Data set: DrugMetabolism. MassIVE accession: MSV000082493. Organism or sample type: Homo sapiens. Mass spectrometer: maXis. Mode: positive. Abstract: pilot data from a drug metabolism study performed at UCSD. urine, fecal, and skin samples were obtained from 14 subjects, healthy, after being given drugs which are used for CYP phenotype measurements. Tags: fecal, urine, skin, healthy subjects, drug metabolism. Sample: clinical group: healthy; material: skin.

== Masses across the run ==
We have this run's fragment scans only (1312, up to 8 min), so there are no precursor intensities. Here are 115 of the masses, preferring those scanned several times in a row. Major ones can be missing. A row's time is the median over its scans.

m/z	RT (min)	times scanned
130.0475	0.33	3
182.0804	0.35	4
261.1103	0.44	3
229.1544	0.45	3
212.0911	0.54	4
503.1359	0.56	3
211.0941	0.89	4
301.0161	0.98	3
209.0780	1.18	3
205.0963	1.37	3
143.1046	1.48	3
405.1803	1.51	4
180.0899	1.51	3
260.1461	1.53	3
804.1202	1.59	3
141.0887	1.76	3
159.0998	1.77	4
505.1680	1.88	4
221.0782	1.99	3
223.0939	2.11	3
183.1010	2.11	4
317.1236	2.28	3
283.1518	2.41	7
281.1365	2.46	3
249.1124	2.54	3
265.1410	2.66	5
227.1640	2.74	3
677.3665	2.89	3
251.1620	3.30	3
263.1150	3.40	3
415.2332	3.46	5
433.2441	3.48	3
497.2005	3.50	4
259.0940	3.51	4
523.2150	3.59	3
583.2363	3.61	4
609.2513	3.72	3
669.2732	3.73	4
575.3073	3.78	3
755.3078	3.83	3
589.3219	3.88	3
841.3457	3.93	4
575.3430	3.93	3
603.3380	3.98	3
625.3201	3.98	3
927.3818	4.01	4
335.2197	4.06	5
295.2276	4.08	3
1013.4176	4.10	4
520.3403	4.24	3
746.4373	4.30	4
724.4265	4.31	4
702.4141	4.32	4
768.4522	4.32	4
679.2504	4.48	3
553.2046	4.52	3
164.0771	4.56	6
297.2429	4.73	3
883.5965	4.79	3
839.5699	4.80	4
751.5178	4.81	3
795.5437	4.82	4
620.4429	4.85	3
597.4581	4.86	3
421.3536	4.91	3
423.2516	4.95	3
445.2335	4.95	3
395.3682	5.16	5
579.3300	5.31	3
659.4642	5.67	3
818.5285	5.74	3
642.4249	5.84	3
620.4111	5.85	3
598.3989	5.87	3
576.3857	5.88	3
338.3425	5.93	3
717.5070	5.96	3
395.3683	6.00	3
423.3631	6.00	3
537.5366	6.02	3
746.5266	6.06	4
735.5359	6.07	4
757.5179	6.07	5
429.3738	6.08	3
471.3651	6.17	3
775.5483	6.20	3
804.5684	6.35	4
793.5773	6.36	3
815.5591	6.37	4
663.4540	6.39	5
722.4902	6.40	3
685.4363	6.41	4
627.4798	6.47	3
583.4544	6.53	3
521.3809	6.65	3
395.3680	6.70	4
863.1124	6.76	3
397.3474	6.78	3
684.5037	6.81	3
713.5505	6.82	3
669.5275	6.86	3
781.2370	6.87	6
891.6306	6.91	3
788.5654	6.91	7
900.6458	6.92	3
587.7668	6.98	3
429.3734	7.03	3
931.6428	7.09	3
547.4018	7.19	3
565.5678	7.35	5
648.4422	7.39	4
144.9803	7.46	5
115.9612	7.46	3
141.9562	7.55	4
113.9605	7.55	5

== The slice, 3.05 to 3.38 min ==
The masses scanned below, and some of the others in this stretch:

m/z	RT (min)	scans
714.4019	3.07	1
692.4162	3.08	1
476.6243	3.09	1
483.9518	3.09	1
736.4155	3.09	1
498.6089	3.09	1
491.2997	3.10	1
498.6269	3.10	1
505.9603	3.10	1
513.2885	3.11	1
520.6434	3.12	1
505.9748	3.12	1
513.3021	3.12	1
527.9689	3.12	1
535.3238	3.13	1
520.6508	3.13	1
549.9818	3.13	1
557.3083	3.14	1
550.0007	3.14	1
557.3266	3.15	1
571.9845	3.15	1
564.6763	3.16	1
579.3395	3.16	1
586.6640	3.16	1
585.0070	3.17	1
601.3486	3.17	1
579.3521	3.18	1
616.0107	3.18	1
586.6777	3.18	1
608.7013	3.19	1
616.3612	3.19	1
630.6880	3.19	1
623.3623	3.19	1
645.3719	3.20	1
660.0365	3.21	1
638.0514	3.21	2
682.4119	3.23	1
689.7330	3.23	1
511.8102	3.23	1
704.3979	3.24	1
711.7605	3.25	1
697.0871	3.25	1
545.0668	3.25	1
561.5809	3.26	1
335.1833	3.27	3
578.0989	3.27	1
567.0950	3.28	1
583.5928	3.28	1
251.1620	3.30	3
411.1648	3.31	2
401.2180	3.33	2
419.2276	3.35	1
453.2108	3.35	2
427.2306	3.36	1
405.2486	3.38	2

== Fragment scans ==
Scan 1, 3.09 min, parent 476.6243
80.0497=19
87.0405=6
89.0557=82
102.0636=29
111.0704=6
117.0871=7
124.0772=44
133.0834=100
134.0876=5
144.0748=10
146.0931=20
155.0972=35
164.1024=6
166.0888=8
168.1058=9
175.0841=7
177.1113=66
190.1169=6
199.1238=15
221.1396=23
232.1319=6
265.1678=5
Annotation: Low-mass fragments fit 144.0748 C5H10N3O2+, 80.0497 C5H6N+.

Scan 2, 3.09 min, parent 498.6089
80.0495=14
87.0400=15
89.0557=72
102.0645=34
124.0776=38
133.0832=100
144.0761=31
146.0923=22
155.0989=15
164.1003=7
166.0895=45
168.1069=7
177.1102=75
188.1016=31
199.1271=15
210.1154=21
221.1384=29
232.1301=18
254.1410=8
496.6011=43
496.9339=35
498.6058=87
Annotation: Low-mass fragments fit 102.0645 C3H8N3O+, 80.0495 C5H6N+.

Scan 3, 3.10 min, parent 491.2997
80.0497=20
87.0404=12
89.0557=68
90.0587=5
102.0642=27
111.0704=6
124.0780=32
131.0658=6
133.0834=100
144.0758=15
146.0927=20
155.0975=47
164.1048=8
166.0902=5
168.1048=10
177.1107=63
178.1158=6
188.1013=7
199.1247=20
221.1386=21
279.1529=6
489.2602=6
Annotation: Low-mass fragments fit 102.0642 C3H8N3O+, 80.0497 C5H6N+.

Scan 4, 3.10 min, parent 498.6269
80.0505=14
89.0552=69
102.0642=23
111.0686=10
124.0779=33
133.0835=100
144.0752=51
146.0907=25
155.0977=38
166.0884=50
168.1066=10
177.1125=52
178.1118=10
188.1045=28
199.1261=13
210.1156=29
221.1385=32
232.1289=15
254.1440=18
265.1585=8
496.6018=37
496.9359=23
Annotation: Low-mass fragments fit 102.0642 C3H8N3O+, 80.0505 C5H6N+.

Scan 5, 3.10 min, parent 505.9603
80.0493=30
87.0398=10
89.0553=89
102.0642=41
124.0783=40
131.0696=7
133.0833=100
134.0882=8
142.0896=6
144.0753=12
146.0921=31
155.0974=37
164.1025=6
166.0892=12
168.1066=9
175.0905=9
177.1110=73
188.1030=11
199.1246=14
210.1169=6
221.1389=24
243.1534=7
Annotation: Low-mass fragments fit 102.0642 C3H8N3O+, 80.0493 C5H6N+.

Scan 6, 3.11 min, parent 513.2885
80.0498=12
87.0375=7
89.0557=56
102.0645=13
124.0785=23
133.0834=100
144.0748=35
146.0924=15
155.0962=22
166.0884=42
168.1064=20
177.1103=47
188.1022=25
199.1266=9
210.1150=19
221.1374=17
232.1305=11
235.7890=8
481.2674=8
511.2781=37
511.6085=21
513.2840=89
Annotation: Low-mass fragments fit 144.0748 C5H10N3O2+, 102.0645 C3H8N3O+, 80.0498 C5H6N+.

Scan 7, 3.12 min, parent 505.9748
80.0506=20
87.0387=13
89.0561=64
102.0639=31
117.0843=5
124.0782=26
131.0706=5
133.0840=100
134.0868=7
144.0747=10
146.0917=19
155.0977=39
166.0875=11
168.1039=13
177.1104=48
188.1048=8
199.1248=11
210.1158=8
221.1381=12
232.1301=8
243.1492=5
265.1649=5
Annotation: Low-mass fragments fit 144.0747 C5H10N3O2+, 80.0506 C5H6N+.

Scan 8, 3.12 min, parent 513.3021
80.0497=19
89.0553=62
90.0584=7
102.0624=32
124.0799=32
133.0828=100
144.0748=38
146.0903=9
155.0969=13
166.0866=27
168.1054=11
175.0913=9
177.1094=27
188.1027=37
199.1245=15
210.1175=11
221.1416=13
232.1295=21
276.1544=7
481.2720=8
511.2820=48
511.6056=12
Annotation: Low-mass fragments fit 146.0903 C5H12N3O2+, 144.0748 C5H10N3O2+, 80.0497 C5H6N+.

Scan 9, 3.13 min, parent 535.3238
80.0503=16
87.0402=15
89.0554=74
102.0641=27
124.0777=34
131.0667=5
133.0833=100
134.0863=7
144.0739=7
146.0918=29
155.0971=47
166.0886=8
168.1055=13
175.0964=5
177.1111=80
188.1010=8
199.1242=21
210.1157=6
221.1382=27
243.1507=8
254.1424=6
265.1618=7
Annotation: Low-mass fragments fit 102.0641 C3H8N3O+, 80.0503 C5H6N+.

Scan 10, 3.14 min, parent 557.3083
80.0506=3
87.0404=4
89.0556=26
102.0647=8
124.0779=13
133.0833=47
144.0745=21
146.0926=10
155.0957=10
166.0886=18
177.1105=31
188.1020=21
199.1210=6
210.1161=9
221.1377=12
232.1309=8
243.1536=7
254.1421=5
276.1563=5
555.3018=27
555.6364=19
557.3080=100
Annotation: Low-mass fragments fit 144.0745 C5H10N3O2+, 80.0506 C5H6N+.

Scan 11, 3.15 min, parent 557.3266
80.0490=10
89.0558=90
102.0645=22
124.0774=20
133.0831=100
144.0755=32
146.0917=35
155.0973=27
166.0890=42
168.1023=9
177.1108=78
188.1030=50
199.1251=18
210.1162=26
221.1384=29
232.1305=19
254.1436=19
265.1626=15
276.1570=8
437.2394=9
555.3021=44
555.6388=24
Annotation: Composition C28H49N2O7S+; not identified further. Another ion of the same compound would help confirm this.

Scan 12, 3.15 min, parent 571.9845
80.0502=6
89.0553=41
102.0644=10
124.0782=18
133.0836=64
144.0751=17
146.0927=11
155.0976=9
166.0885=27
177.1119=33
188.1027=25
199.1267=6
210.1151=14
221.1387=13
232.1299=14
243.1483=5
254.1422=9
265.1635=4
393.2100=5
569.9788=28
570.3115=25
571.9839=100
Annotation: Low-mass fragments fit 102.0644 C3H8N3O+, 80.0502 C5H6N+.

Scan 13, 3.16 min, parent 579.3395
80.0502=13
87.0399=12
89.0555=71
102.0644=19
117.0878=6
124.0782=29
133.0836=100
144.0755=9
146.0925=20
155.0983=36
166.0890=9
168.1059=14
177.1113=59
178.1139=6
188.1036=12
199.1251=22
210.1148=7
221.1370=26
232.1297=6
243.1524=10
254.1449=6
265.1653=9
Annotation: Low-mass fragments fit 102.0644 C3H8N3O+, 80.0502 C5H6N+.

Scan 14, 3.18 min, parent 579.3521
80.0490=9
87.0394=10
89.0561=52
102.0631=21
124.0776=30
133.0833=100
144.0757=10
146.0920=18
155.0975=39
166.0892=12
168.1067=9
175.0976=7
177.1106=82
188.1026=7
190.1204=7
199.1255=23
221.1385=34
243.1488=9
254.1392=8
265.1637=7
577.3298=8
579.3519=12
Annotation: Best ion formula, uncertain: C32H51O9+. Another ion of the same compound would help confirm this. Much of the strong signal is not assigned to this ion.

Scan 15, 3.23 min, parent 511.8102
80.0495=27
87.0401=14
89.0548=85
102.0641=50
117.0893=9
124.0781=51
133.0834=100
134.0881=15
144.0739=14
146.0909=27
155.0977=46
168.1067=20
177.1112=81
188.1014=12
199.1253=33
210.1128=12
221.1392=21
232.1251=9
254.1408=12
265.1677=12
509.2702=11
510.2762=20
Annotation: Low-mass fragments fit 102.0641 C3H8N3O+, 80.0495 C5H6N+.

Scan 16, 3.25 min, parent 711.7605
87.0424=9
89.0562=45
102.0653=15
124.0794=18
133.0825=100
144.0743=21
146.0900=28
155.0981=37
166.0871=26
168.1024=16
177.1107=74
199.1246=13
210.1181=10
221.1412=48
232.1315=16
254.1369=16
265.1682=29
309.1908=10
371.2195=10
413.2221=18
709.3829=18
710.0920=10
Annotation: Low-mass fragments fit 146.0900 C5H12N3O2+, 87.0424 C4H7O2+.

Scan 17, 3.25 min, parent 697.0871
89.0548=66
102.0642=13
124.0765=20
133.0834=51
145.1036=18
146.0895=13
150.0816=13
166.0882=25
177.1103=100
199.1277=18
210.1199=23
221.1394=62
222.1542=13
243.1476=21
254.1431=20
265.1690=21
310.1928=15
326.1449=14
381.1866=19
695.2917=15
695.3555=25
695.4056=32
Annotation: Low-mass fragments fit 124.0765 C7H10NO+, 102.0642 C3H8N3O+.

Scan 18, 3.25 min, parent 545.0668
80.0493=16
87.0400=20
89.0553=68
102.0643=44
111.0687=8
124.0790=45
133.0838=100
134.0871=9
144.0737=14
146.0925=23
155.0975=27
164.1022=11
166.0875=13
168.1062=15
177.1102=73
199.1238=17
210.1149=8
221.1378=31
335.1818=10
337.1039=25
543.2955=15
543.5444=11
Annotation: Low-mass fragments fit 102.0643 C3H8N3O+, 80.0493 C5H6N+.

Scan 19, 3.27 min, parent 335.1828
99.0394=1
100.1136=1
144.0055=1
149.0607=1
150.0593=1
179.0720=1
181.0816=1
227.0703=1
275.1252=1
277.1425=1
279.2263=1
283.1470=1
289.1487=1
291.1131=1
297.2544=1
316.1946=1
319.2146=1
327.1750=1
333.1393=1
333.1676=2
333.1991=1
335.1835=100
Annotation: Best ion formula, uncertain: C17H28NaO5+. Another ion of the same compound would help confirm this.

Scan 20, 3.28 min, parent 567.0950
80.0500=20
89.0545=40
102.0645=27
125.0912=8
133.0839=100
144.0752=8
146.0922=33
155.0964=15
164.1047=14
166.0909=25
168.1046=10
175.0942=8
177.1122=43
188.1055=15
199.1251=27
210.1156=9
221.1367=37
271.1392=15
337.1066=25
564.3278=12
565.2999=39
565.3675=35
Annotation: Low-mass fragments fit 102.0645 C3H8N3O+, 80.0500 C5H6N+.

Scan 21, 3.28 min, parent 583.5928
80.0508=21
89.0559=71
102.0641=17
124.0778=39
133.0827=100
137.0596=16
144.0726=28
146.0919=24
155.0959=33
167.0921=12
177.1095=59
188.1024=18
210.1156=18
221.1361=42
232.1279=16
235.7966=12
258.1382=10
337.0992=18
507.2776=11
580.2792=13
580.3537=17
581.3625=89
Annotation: Low-mass fragments fit 102.0641 C3H8N3O+, 80.0508 C5H6N+.

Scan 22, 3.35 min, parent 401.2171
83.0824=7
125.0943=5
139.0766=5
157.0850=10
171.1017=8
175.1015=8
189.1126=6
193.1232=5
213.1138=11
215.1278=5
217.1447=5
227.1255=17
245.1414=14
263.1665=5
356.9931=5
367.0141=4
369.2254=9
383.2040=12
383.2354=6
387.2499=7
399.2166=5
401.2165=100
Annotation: Best ion formula, uncertain: C20H33O8+. Another ion of the same compound would help confirm this.

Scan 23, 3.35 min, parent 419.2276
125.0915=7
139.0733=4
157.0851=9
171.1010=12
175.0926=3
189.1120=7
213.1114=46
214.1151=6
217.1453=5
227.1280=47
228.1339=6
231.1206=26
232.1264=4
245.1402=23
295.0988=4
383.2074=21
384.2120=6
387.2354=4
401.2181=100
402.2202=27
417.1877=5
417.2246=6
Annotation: Best ion formula, uncertain: C20H35O9+.
Peaks:
  401.2181 = C20H33O8+
  383.2074 = C20H31O7+
  295.0988 = C11H19O9+
  231.1206 = C11H19O5+
  227.1280 = C12H19O4+
  213.1114 = C11H17O4+
  189.1120 = C9H17O4+
  171.1010 = C9H15O3+
  157.0851 = C8H13O3+
  139.0733 = C8H11O2+

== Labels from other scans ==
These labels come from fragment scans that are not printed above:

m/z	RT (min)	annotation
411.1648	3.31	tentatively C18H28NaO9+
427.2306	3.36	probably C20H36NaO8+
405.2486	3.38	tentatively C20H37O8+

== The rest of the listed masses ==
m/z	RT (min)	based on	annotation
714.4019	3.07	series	probably an ethoxylated polymer, one of a series 44.026 Da apart in neutral mass
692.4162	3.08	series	probably an ethoxylated polymer, one of a series 44.026 Da apart in neutral mass
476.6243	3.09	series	probably an ethoxylated polymer, one of a series 44.026 Da apart in neutral mass
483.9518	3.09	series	probably an ethoxylated polymer, one of a series 44.026 Da apart in neutral mass
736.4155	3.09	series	probably an ethoxylated polymer, one of a series 44.026 Da apart in neutral mass
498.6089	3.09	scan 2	unknown
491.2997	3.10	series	probably an ethoxylated polymer, one of a series 44.026 Da apart in neutral mass
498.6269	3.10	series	probably an ethoxylated polymer, one of a series 44.026 Da apart in neutral mass
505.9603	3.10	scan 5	unknown
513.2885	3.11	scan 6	unknown
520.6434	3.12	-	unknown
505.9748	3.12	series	probably an ethoxylated polymer, one of a series 44.026 Da apart in neutral mass
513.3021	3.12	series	probably an ethoxylated polymer, one of a series 44.026 Da apart in neutral mass
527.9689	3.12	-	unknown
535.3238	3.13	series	probably an ethoxylated polymer, one of a series 44.026 Da apart in neutral mass
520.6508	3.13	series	probably an ethoxylated polymer, one of a series 44.026 Da apart in neutral mass
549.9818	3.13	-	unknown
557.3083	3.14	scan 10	unknown
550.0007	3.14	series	probably an ethoxylated polymer, one of a series 44.026 Da apart in neutral mass
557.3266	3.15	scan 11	probably C28H49N2O7S+
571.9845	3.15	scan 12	unknown
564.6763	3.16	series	probably an ethoxylated polymer, one of a series 44.026 Da apart in neutral mass
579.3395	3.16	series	probably an ethoxylated polymer, one of a series 44.026 Da apart in neutral mass
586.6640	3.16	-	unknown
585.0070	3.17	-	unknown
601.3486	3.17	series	probably an ethoxylated polymer, one of a series 44.026 Da apart in neutral mass
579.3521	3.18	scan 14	tentatively C32H51O9+ (the spectrum may be mixed), in a PEG-type series, so probably a contaminant
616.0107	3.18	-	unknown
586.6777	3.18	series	probably an ethoxylated polymer, one of a series 44.026 Da apart in neutral mass
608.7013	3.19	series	probably an ethoxylated polymer, one of a series 44.026 Da apart in neutral mass
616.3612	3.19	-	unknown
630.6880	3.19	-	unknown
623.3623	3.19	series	probably an ethoxylated polymer, one of a series 44.026 Da apart in neutral mass
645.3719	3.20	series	probably an ethoxylated polymer, one of a series 44.026 Da apart in neutral mass
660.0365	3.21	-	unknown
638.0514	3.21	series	probably an ethoxylated polymer, one of a series 44.026 Da apart in neutral mass
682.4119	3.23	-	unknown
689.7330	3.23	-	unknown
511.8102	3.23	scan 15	unknown
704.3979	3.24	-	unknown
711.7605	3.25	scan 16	unknown
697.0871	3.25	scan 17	unknown
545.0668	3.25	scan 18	unknown
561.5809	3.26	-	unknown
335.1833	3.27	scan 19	tentatively C17H28NaO5+
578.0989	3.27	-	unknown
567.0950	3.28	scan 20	unknown
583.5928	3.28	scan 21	unknown
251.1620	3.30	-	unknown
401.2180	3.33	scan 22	tentatively C20H33O8+
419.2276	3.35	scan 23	tentatively C20H35O9+
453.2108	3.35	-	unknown